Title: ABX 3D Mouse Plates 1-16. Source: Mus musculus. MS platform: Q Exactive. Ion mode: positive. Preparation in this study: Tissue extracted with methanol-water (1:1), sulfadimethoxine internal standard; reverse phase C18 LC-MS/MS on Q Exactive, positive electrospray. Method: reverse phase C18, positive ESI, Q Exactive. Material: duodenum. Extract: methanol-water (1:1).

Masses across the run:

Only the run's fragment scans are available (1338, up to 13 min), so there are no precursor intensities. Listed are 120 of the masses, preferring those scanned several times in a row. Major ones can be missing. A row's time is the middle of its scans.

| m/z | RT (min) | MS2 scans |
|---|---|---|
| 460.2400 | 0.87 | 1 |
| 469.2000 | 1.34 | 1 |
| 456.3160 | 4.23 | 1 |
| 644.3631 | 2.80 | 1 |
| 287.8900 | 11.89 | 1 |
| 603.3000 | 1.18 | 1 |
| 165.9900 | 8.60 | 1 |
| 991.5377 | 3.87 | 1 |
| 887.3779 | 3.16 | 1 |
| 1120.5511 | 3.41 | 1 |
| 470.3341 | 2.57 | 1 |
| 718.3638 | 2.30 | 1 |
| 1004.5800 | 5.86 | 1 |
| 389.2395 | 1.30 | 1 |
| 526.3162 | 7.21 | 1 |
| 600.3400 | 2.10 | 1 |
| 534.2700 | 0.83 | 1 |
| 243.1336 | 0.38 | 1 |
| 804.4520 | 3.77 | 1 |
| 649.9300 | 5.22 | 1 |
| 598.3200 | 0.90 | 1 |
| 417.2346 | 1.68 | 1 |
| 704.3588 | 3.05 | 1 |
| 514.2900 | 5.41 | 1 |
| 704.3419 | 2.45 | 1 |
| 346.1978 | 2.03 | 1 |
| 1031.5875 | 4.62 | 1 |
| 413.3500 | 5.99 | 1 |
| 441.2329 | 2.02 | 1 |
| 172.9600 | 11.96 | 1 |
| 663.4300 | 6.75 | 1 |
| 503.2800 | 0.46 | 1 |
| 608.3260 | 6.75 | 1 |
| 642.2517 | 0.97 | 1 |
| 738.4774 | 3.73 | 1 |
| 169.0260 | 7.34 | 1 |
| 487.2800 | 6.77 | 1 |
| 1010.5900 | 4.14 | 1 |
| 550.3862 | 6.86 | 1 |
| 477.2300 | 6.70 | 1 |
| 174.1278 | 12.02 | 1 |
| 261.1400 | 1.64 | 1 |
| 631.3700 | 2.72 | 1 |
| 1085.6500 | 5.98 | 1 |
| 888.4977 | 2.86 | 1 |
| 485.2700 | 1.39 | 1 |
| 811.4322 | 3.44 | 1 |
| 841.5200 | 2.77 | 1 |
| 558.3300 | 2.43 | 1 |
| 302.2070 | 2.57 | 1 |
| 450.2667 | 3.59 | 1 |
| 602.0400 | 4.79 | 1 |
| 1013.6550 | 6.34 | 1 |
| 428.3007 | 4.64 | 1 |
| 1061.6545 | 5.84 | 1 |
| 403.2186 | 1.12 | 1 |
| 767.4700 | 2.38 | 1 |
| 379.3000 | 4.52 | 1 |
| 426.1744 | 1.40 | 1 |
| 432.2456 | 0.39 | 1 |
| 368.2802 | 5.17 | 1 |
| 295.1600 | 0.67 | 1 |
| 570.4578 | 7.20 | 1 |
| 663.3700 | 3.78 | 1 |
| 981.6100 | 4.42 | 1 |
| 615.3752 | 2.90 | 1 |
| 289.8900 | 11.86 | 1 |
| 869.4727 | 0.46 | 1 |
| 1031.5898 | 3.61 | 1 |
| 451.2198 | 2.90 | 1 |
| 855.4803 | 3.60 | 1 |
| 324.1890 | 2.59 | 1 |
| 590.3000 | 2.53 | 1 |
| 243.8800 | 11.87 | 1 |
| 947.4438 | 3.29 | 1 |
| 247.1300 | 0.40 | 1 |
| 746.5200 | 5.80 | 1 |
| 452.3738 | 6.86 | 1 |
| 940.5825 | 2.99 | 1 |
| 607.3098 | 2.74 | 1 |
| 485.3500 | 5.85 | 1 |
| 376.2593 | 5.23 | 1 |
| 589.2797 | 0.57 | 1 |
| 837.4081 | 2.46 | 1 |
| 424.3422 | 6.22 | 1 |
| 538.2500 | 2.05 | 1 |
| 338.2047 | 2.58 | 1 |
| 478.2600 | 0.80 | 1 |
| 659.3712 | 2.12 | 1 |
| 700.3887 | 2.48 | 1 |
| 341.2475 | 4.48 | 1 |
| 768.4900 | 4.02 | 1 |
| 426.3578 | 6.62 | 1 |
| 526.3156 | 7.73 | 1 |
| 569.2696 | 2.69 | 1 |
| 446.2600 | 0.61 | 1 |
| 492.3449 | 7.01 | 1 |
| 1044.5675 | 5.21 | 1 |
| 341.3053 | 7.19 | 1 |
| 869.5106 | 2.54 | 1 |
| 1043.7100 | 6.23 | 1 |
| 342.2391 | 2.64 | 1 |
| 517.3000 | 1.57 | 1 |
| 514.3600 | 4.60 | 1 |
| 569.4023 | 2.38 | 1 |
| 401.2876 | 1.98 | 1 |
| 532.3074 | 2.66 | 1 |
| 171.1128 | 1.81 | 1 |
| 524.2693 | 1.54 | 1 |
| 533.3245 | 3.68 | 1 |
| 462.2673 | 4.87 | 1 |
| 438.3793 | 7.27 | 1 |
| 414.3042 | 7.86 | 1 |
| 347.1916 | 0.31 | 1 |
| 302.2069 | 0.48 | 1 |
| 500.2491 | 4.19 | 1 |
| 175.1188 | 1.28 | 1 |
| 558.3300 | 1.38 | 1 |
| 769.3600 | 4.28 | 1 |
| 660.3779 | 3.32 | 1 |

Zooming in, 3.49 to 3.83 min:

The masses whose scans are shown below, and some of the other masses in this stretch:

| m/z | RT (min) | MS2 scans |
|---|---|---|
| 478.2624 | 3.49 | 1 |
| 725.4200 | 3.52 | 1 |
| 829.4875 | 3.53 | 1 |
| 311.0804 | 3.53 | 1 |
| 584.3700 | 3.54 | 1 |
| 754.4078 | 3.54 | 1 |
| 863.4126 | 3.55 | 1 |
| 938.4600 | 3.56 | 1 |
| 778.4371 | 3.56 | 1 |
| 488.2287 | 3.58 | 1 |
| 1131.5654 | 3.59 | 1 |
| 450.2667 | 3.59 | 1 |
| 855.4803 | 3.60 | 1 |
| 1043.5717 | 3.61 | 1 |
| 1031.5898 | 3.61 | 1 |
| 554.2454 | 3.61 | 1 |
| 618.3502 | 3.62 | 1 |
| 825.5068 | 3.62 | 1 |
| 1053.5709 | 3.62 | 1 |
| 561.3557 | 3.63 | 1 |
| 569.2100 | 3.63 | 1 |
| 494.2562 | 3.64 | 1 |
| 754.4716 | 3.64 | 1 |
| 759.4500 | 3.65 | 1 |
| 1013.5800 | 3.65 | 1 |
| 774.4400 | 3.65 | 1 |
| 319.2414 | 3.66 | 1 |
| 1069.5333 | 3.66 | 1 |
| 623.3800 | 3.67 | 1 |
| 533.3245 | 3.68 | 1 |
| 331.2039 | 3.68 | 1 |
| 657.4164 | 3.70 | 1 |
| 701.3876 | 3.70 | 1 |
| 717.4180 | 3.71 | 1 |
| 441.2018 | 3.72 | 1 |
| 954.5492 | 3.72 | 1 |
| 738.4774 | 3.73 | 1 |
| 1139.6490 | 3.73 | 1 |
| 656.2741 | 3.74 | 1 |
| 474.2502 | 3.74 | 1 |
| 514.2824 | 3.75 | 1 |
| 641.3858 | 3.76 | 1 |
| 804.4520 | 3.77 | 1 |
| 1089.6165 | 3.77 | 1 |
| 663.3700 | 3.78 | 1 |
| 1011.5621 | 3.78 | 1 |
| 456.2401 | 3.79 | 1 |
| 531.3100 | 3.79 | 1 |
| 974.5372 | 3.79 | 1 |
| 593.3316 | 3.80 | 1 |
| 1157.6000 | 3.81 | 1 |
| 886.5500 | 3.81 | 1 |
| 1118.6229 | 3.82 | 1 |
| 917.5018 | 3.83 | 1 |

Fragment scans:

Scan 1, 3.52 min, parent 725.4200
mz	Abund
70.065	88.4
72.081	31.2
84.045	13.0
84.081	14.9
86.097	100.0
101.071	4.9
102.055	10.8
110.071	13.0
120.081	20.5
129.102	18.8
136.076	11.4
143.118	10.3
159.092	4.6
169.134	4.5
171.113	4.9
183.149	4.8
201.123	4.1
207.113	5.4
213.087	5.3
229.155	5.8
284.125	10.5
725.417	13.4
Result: Ion formula probably C33H57N8O10+. This ion alone may not settle the call.
Peak formulas, by exact mass:
  70.065: C4H8N+
  72.081: C4H10N+
  84.045: C4H6NO+
  84.081: C5H10N+
  86.097: C5H12N+
  101.071: C4H9N2O+
  102.055: C4H8NO2+
  110.071: C5H8N3+
  120.081: C8H10N+
  136.076: C8H10NO+
  143.118: C7H15N2O+
  159.092: C10H11N2+
  169.134: C9H17N2O+
  171.113: C8H15N2O2+
  183.149: C10H19N2O+
  201.123: C9H17N2O3+
  207.113: C11H15N2O2+
  213.087: C9H13N2O4+
  229.155: C11H21N2O3+
  725.417: precursor

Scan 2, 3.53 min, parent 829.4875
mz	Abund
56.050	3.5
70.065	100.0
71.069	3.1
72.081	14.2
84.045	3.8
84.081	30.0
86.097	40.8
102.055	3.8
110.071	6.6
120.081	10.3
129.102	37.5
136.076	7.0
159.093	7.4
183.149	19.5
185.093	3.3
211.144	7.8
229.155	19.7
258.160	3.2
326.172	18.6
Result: Small ions: 136.076 C8H10NO+, 120.081 C8H10N+, 110.071 C5H8N3+, 86.097 C5H12N+, 84.081 C5H10N+, 72.081 C4H10N+, 70.065 C4H8N+. Often a marker: 86.097 (leucine or isoleucine immonium), 84.081 (lysine or pipecolate immonium), 70.065 (proline immonium); isomers are possible.

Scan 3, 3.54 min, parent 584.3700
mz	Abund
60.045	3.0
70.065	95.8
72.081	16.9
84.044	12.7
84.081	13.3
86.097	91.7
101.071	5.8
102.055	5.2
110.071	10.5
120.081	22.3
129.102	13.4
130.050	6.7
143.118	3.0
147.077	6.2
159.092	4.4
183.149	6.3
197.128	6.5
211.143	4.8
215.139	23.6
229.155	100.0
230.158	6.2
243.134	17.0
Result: Candidate ion formulas, none certain: C33H50N3O6+, score 0.11. Small ions: 147.077 C5H11N2O3+, 130.050 C5H8NO3+, 120.081 C8H10N+, 110.071 C5H8N3+, 102.055 C4H8NO2+, 101.071 C4H9N2O+, 86.097 C5H12N+, 84.081 C5H10N+, 84.044 C4H6NO+, 72.081 C4H10N+, 70.065 C4H8N+. Often a marker: 120.081 (phenylalanine immonium), 86.097 (leucine or isoleucine immonium), 70.065 (proline immonium); isomers are possible.

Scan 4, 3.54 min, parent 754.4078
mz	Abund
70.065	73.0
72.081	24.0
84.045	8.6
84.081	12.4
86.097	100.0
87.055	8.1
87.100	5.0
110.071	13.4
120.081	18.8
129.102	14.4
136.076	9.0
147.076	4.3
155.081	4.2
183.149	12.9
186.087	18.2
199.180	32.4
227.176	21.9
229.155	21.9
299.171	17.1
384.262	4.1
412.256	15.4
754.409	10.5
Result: C36H57N7NaO9+; most likely C36H57N7O9 as [M+Na]+. No structure assigned. This ion alone may not settle the call.
Peak formulas, by exact mass:
  70.065: C4H8N+
  72.081: C4H10N+
  84.045: C4H6NO+
  84.081: C5H10N+
  86.097: C5H12N+
  87.055: C3H7N2O+
  110.071: C5H8N3+
  120.081: C8H10N+
  136.076: C8H10NO+
  147.076: C5H11N2O3+
  155.081: C7H11N2O2+
  183.149: C10H19N2O+
  186.087: C7H12N3O3+
  199.180: C11H23N2O+
  229.155: C11H21N2O3+
  754.409: precursor

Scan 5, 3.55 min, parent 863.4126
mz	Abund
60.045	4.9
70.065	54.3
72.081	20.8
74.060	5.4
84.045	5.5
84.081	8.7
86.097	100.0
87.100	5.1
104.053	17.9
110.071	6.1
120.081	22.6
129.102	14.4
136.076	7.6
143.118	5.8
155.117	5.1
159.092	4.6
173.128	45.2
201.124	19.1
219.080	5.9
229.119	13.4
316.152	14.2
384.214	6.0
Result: Small ions: 173.128 C8H17N2O2+, 143.118 C7H15N2O+, 136.076 C8H10NO+, 120.081 C8H10N+, 110.071 C5H8N3+, 86.097 C5H12N+, 84.081 C5H10N+, 84.045 C4H6NO+, 74.060 C3H8NO+, 72.081 C4H10N+, 70.065 C4H8N+. Often a marker: 120.081 (phenylalanine immonium), 86.097 (leucine or isoleucine immonium), 70.065 (proline immonium); isomers are possible.

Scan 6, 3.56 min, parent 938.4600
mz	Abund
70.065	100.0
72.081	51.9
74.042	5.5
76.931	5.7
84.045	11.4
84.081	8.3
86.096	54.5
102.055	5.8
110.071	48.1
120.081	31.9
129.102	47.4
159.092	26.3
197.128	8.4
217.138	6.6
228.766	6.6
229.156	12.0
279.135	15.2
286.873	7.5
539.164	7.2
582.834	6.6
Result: Small ions: 159.092 C10H11N2+, 120.081 C8H10N+, 110.071 C5H8N3+, 102.055 C4H8NO2+, 86.096 C5H12N+, 84.081 C5H10N+, 84.045 C4H6NO+, 72.081 C4H10N+, 70.065 C4H8N+. Often a marker: 159.092 (tryptophan immonium), 120.081 (phenylalanine immonium), 110.071 (histidine immonium); isomers are possible.

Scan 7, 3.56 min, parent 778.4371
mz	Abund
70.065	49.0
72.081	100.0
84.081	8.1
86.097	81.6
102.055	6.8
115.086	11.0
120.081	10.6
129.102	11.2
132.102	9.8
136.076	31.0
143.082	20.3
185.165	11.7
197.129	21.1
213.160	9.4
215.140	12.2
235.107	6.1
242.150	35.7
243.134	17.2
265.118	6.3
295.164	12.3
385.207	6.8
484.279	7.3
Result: Ion formula probably C37H60N7O11+.
Peak formulas, by exact mass:
  70.065: C4H8N+
  72.081: C4H10N+
  84.081: C5H10N+
  86.097: C5H12N+
  102.055: C4H8NO2+
  115.086: C5H11N2O+
  120.081: C8H10N+
  132.102: C6H14NO2+
  136.076: C8H10NO+
  143.082: C6H11N2O2+
  185.165: C10H21N2O+
  197.129: C10H17N2O2+
  213.160: C11H21N2O2+
  215.140: C10H19N2O3+
  235.107: C12H15N2O3+
  242.150: C11H20N3O3+
  243.134: C11H19N2O4+
  265.118: C13H17N2O4+
  385.207: C16H33O10+

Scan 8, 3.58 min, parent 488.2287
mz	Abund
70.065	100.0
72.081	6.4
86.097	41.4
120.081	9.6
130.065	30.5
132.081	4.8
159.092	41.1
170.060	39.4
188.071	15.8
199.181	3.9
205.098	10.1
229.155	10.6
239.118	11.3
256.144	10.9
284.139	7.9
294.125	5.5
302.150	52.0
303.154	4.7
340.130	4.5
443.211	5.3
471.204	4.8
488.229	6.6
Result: [M+H]+ of C27H29N5O4; probably NC(Cc1c[nH]c2ccccc12)C(=O)N1CCCC1C(=O)NC(Cc1c[nH]c2ccccc12)C(=O)O or a near isomer.
Peak formulas, by exact mass:
  70.065: C4H8N+
  72.081: C4H10N+
  86.097: C5H12N+
  120.081: C8H10N+
  130.065: C9H8N+
  132.081: C9H10N+
  159.092: C10H11N2+
  170.060: C11H8NO+
  188.071: C11H10NO2+
  205.098: C11H13N2O2+
  229.155: C11H21N2O3+
  239.118: C15H15N2O+
  256.144: C15H18N3O+
  284.139: C16H18N3O2+
  302.150: C16H20N3O3+
  340.130: C18H18N3O4+
  471.204: C27H27N4O4+ (loss of NH3)
  488.229: precursor

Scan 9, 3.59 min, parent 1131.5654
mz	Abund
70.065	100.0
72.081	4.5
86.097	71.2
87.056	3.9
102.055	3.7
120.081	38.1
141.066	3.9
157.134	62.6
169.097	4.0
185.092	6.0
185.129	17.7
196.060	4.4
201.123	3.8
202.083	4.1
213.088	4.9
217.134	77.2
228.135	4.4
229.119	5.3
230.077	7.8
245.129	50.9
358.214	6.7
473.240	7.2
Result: Small ions: 157.134 C8H17N2O+, 120.081 C8H10N+, 86.097 C5H12N+, 70.065 C4H8N+. Often a marker: 120.081 (phenylalanine immonium), 86.097 (leucine or isoleucine immonium), 70.065 (proline immonium); isomers are possible.

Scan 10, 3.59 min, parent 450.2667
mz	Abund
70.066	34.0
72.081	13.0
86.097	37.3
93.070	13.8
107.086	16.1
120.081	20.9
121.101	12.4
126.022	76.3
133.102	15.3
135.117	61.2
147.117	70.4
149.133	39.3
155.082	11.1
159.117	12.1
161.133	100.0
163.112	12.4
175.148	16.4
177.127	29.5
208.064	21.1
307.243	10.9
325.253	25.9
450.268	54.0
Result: [M+H-2H2O]+ of C25H43NO6S; a weak lead is CC(CC(=O)NCCS(=O)(=O)O)C1CCC2C3C(O)CC4CC(O)CCC4(C)C3CCC12C or something close to it. Likely class: Steroids and steroid derivatives.
Peak formulas, by exact mass:
  70.066: C4H8N+
  72.081: C4H10N+
  86.097: C5H12N+
  93.070: C7H9+
  107.086: C8H11+
  120.081: C8H10N+
  121.101: C9H13+
  126.022: C2H8NO3S+
  133.102: C10H13+
  135.117: C10H15+
  147.117: C11H15+
  149.133: C11H17+
  159.117: C12H15+
  161.133: C12H17+
  163.112: C11H15O+
  175.148: C13H19+
  177.127: C12H17O+
  208.064: C7H14NO4S+
  307.243: C23H31+
  325.253: C23H33O+
  450.268: precursor

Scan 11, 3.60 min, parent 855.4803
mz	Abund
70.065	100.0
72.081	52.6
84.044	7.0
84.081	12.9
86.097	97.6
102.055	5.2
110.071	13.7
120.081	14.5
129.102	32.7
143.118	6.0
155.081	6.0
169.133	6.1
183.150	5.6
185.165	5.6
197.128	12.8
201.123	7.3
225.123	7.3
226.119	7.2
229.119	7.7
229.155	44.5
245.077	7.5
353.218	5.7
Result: Small ions: 169.133 C9H17N2O+, 155.081 C7H11N2O2+, 143.118 C7H15N2O+, 120.081 C8H10N+, 110.071 C5H8N3+, 102.055 C4H8NO2+, 86.097 C5H12N+, 84.081 C5H10N+, 84.044 C4H6NO+, 72.081 C4H10N+, 70.065 C4H8N+. Often a marker: 86.097 (leucine or isoleucine immonium), 70.065 (proline immonium); isomers are possible.

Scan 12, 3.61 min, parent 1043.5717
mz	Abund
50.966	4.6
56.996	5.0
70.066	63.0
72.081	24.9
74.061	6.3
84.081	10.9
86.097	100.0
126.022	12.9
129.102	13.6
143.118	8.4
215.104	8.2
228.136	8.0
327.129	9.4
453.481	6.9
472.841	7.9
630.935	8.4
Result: Small ions: 143.118 C7H15N2O+, 86.097 C5H12N+, 84.081 C5H10N+, 74.061 C3H8NO+, 72.081 C4H10N+, 70.066 C4H8N+. Often a marker: 86.097 (leucine or isoleucine immonium), 70.066 (proline immonium); isomers are possible.

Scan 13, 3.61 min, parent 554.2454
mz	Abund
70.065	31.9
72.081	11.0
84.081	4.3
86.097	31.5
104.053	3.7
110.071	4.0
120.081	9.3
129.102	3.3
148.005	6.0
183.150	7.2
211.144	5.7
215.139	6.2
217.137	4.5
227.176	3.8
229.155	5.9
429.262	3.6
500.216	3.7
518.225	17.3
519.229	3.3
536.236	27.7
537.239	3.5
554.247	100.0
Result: Mass differences fit H2O to 536.236, 2 H2O to 518.225. Small ions: 120.081 C8H10N+, 110.071 C5H8N3+, 86.097 C5H12N+, 84.081 C5H10N+, 72.081 C4H10N+, 70.065 C4H8N+. Often a marker: 120.081 (phenylalanine immonium), 86.097 (leucine or isoleucine immonium), 70.065 (proline immonium); isomers are possible.

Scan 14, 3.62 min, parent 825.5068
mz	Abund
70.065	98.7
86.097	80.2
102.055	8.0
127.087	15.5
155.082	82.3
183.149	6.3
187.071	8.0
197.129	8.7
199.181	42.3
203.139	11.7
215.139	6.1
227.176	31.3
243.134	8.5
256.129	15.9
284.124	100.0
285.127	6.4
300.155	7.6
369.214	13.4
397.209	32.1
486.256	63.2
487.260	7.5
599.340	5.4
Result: Ion formula probably C39H69N8O11+.
Peak formulas, by exact mass:
  70.065: C4H8N+
  86.097: C5H12N+
  102.055: C4H8NO2+
  127.087: C6H11N2O+
  155.082: C7H11N2O2+
  183.149: C10H19N2O+
  187.071: C7H11N2O4+
  197.129: C10H17N2O2+
  199.181: C11H23N2O+
  203.139: C9H19N2O3+
  215.139: C10H19N2O3+
  227.176: C12H23N2O2+
  243.134: C11H19N2O4+
  256.129: C11H18N3O4+
  284.124: C12H18N3O5+
  300.155: C13H22N3O5+
  486.256: C21H36N5O8+
  599.340: C27H47N6O9+

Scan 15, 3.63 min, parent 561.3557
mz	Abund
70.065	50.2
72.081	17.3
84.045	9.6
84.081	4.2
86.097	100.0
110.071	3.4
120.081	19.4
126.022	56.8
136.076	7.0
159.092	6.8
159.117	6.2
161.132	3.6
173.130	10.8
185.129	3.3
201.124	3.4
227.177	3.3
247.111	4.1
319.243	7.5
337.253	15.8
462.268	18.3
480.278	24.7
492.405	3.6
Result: Ion formula probably C28H53N2O7S+. Likely class: Steroids and steroid derivatives.
Possible structures for C28H49NO7S [M+NH4]+ (probability):
  CCC1C(O)C2C3CCC(C(C)CCC(=O)NCCS(=O)(=O)O)C3(C)CC(O)C2C2(C)CCC(O)CC12, p=0.10
  COC1(OC)CCC2(C)C(CC(O)C3C2CCC2(C)C(C(C)CCC(=O)NCCS(=O)(=O)O)CCC32)C1 (in silico), p=0.06
  none of these, p=0.84
Peak formulas, by exact mass:
  70.065: C4H8N+
  72.081: C4H10N+
  84.045: C4H6NO+
  84.081: C5H10N+
  86.097: C5H12N+
  120.081: C8H10N+
  126.022: C2H8NO3S+
  136.076: C8H10NO+
  159.092: C10H11N2+
  159.117: C12H15+
  337.253: C16H37N2O3S+
  462.268: C26H40NO4S+
  480.278: C26H42NO5S+

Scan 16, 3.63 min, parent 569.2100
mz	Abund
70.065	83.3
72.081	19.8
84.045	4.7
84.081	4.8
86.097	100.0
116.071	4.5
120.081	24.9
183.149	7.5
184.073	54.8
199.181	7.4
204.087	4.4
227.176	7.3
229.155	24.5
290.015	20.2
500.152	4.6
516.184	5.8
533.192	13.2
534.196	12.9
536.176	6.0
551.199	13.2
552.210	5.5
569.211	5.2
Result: Candidate ion formulas, none certain: C27H34N2NaO10+, score 0.47; C22H38N2O13P+, score 0.12. Mass differences fit H2O to 551.199. Small ions: 120.081 C8H10N+, 86.097 C5H12N+, 72.081 C4H10N+, 70.065 C4H8N+. Often a marker: 120.081 (phenylalanine immonium), 70.065 (proline immonium); isomers are possible.

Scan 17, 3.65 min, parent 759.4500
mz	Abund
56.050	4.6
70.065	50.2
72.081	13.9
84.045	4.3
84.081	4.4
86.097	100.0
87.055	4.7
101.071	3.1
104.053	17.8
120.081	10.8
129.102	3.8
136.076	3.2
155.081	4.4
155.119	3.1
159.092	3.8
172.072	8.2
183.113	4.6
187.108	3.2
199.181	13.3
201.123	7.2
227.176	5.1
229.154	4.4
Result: Small ions: 172.072 C6H10N3O3+, 120.081 C8H10N+, 86.097 C5H12N+, 72.081 C4H10N+, 70.065 C4H8N+. Often a marker: 86.097 (leucine or isoleucine immonium), 70.065 (proline immonium); isomers are possible.

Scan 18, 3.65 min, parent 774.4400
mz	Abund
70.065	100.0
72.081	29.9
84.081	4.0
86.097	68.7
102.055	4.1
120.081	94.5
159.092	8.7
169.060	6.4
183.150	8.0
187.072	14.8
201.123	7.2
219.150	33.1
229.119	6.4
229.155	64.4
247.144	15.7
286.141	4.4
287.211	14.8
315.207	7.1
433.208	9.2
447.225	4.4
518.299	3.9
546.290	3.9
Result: C38H60N7O10+; most likely C38H59N7O10 as [M+H]+. No structure assigned.
Peak formulas, by exact mass:
  70.065: C4H8N+
  72.081: C4H10N+
  86.097: C5H12N+
  102.055: C4H8NO2+
  120.081: C8H10N+
  159.092: C10H11N2+
  169.060: C7H9N2O3+
  183.150: C10H19N2O+
  187.072: C7H11N2O4+
  201.123: C9H17N2O3+
  219.150: C13H19N2O+
  229.155: C11H21N2O3+
  247.144: C14H19N2O2+
  287.211: C16H25N5+•
  315.207: C19H27N2O2+
  447.225: C22H31N4O6+

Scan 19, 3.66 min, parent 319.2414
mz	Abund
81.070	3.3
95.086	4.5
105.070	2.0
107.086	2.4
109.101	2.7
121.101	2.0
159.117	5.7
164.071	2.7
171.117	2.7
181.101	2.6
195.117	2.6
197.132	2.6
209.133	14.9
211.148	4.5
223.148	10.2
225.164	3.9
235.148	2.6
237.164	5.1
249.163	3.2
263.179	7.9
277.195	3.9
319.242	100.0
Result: Ion formula probably C24H31+. The call may need more than this one scan.
Peak formulas, by exact mass:
  81.070: C6H9+
  95.086: C7H11+
  105.070: C8H9+
  107.086: C8H11+
  109.101: C8H13+
  121.101: C9H13+
  159.117: C12H15+
  171.117: C13H15+
  181.101: C14H13+
  195.117: C15H15+
  197.132: C15H17+
  209.133: C16H17+
  211.148: C16H19+
  223.148: C17H19+ (loss of C7H12)
  225.164: C17H21+ (loss of C7H10)
  235.148: C18H19+ (loss of C6H12)
  237.164: C18H21+ (loss of C6H10)
  249.163: C19H21+ (loss of C5H10)
  263.179: C20H23+ (loss of C4H8)
  277.195: C21H25+ (loss of C3H6)
  319.242: precursor

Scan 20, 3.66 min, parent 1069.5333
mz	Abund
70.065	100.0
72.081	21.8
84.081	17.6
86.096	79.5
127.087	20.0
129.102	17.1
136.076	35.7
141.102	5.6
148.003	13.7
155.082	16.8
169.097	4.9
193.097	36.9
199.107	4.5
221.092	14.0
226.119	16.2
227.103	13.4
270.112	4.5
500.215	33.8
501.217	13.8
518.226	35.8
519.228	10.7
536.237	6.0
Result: Small ions: 155.082 C7H11N2O2+, 141.102 C7H13N2O+, 136.076 C8H10NO+, 127.087 C6H11N2O+, 86.096 C5H12N+, 84.081 C5H10N+, 72.081 C4H10N+, 70.065 C4H8N+. Often a marker: 136.076 (tyrosine immonium), 86.096 (leucine or isoleucine immonium), 84.081 (lysine or pipecolate immonium); isomers are possible.

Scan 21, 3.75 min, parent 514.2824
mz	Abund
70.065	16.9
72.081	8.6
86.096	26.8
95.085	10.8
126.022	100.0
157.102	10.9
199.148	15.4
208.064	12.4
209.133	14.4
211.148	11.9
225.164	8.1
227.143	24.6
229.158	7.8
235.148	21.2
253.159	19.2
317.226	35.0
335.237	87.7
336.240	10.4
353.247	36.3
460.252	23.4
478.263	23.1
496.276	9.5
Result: Tentatively 7-oxo-taurodeoxycholate, CC(CCC(=O)NCCS(=O)(=O)O)C1CCC2C3C(=O)CC4CC(O)CCC4(C)C3CC(O)C12C (C26H43NO7S, [M+H]+). Likely class: Steroids and steroid derivatives.
Possible structures for C26H43NO7S [M+H]+ (probability):
  7-oxo-taurodeoxycholate, CC(CCC(=O)NCCS(=O)(=O)O)C1CCC2C3C(=O)CC4CC(O)CCC4(C)C3CC(O)C12C, p=0.54
  none of these, p=0.46
Peak formulas, by exact mass:
  70.065: C4H8N+
  72.081: C4H10N+
  86.096: C5H12N+
  95.085: C7H11+
  126.022: C2H8NO3S+
  157.102: C12H13+
  199.148: C15H19+
  208.064: C7H14NO4S+
  209.133: C16H17+
  211.148: C16H19+
  225.164: C17H21+
  227.143: C16H19O+
  229.158: C16H21O+
  235.148: C18H19+
  253.159: C18H21O+
  317.226: C24H29+
  335.237: C24H31O+
  353.247: C24H33O2+
  460.252: C26H38NO4S+ (loss of 3 H2O)
  478.263: C26H40NO5S+ (loss of 2 H2O)

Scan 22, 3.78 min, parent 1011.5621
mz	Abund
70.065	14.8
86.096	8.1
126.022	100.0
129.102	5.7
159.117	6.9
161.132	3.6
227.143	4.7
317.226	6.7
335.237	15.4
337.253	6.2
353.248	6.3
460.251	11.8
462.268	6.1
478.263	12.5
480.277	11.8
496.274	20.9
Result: Small ions: 159.117 C12H15+, 86.096 C5H12N+, 70.065 C4H8N+.

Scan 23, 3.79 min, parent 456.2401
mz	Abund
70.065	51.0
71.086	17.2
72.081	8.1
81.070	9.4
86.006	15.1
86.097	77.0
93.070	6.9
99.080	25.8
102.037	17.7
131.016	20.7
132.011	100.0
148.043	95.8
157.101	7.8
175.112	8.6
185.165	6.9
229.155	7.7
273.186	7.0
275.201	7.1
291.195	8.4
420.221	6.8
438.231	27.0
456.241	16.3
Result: Ion formula probably C21H39NNaO6S+. This ion alone may not settle the call.
Peak formulas, by exact mass:
  70.065: C4H8N+
  71.086: C5H11+
  72.081: C4H10N+
  81.070: C6H9+
  86.006: C3H4NS+
  86.097: C5H12N+
  93.070: C7H9+
  99.080: C6H11O+
  102.037: C4H8NS+
  131.016: C5H7O2S+
  132.011: C4H6NO2S+
  148.043: C5H10NO2S+
  157.101: C12H13+
  175.112: C12H15O+
  275.201: C18H27O2+
  291.195: C18H27O3+
  456.241: precursor

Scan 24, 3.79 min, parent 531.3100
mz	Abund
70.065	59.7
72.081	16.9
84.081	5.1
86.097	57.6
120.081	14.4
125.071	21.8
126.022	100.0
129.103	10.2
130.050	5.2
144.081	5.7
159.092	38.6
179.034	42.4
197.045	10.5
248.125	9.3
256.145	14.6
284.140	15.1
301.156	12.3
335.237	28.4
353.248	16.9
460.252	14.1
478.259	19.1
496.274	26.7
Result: Comes out with scan 21, and the two masses fit one molecule, C26H43NO7S, as [M+H]+ there and [M+NH4]+ here. That would make the ion C26H47N2O7S+.
Peak formulas, by exact mass:
  70.065: C4H8N+
  72.081: C4H10N+
  84.081: C5H10N+
  86.097: C5H12N+
  120.081: C8H10N+
  125.071: C6H9N2O+
  126.022: C2H8NO3S+
  130.050: C5H8NO3+
  144.081: C10H10N+
  159.092: C10H11N2+
  179.034: C9H7O4+
  197.045: C9H9O5+
  460.252: C26H38NO4S+
  496.274: C26H42NO6S+ (loss of H2O + NH3)

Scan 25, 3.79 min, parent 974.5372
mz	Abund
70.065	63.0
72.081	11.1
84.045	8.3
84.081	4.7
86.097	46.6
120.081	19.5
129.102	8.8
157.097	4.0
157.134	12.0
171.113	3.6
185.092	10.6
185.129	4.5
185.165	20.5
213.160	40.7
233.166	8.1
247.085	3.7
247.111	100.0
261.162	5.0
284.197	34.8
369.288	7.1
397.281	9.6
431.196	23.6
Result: Small ions: 157.134 C8H17N2O+, 120.081 C8H10N+, 86.097 C5H12N+, 84.045 C4H6NO+, 72.081 C4H10N+, 70.065 C4H8N+. Often a marker: 120.081 (phenylalanine immonium), 86.097 (leucine or isoleucine immonium), 70.065 (proline immonium); isomers are possible.

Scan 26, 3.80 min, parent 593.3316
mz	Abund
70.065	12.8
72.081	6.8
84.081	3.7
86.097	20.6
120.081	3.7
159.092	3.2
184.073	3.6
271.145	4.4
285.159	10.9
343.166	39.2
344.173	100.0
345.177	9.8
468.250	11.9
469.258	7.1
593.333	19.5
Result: C33H45N4O6+; most likely C33H44N4O6 as [M+H]+. No structure assigned. Likely class: Tetrapyrroles and derivatives.
Possible structures for C33H44N4O6 [M+H]+ (probability):
  CCC1=C(C)C(Cc2[nH]c(C=C3N=C(CC4NC(=O)C(C)C4CC)C(C)=C3CCC(=O)O)c(CCC(=O)O)c2C)NC1=O (in silico), p=0.16
  none of these, p=0.84
Peak formulas, by exact mass:
  70.065: C4H8N+
  72.081: C4H10N+
  86.097: C5H12N+
  271.145: C16H19N2O2+
  343.166: C19H23N2O4+
  344.173: C19H24N2O4+•
  468.250: C26H34N3O5+
  469.258: C28H37O6+
  593.333: precursor

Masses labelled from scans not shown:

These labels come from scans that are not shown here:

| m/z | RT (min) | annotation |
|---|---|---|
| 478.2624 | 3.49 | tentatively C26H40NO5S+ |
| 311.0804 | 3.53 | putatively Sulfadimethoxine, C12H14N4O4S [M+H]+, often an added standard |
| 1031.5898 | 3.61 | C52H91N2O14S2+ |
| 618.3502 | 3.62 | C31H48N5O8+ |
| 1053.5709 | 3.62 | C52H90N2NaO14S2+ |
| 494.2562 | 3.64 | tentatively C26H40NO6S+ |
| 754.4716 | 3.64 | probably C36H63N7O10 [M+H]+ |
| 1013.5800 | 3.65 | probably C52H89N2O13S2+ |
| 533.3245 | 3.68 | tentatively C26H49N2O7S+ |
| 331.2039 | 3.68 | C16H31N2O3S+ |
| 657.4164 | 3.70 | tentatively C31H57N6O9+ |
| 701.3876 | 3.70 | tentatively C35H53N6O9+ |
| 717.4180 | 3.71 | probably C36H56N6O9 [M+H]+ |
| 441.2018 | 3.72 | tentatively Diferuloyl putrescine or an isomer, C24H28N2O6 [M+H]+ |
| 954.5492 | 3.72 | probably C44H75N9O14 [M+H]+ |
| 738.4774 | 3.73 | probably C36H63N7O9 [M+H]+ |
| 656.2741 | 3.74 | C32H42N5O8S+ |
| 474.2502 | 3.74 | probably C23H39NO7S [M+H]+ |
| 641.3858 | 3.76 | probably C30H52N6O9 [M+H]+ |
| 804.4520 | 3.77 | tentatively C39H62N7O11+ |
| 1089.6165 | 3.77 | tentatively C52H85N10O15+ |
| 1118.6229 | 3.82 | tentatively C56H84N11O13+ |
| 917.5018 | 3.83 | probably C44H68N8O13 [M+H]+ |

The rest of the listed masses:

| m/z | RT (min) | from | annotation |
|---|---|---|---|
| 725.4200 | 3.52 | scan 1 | tentatively C33H57N8O10+ |
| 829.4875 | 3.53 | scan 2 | unassigned |
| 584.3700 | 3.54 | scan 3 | unassigned |
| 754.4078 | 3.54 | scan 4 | probably C36H57N7O9 [M+Na]+ |
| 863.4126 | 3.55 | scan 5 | unassigned |
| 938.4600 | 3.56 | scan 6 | unassigned |
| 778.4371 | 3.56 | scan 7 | tentatively C37H60N7O11+ |
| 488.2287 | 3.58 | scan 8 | likely NC(Cc1c[nH]c2ccccc12)C(=O)N1CCCC1C(=O)NC(Cc1c[nH]c2ccccc12)C(=O)O or an isomer, C27H29N5O4 [M+H]+ |
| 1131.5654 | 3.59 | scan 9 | unassigned |
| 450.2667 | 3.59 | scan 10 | tentatively CC(CC(=O)NCCS(=O)(=O)O)C1CCC2C3C(O)CC4CC(O)CCC4(C)C3CCC12C or an isomer, C25H43NO6S [M+H-2H2O]+ |
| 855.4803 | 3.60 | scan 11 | unassigned |
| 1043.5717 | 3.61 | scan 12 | unassigned |
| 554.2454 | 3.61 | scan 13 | unassigned |
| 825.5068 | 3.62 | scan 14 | tentatively C39H69N8O11+ |
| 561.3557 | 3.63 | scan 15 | tentatively C28H53N2O7S+ |
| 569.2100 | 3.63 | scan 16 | unassigned |
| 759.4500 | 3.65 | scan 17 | unassigned |
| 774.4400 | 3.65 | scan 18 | probably C38H59N7O10 [M+H]+ |
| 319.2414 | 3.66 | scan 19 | tentatively C24H31+ |
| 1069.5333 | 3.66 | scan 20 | unassigned |
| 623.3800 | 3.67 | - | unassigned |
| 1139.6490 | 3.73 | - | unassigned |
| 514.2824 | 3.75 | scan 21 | tentatively 7-oxo-taurodeoxycholate, C26H43NO7S [M+H]+ |
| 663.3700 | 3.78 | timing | probably [M+Na]+ of the molecule that gives 641.3858 (C30H52N6O9) |
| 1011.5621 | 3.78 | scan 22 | unassigned |
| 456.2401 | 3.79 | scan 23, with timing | tentatively C21H39NNaO6S+, though it may just be [M+H-H2O]+ of the molecule that gives 474.2502 (C23H39NO7S) |
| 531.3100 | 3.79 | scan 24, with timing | probably [M+NH4]+ of the molecule that gives 514.2824 (tentatively 7-oxo-taurodeoxycholate) |
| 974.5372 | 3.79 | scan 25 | unassigned |
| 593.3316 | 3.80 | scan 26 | probably C33H44N4O6 [M+H]+ |
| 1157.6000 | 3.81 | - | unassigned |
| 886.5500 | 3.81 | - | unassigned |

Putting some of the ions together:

- At 3.75 min, 2 masses probably come from one molecule, tentatively 7-oxo-taurodeoxycholate (C26H43NO7S): 514.2824 [M+H]+ and 531.3100 [M+NH4]+.
- At 3.76 min, 2 masses probably come from one molecule, C30H52N6O9: 641.3858 [M+H]+ and 663.3700 [M+Na]+.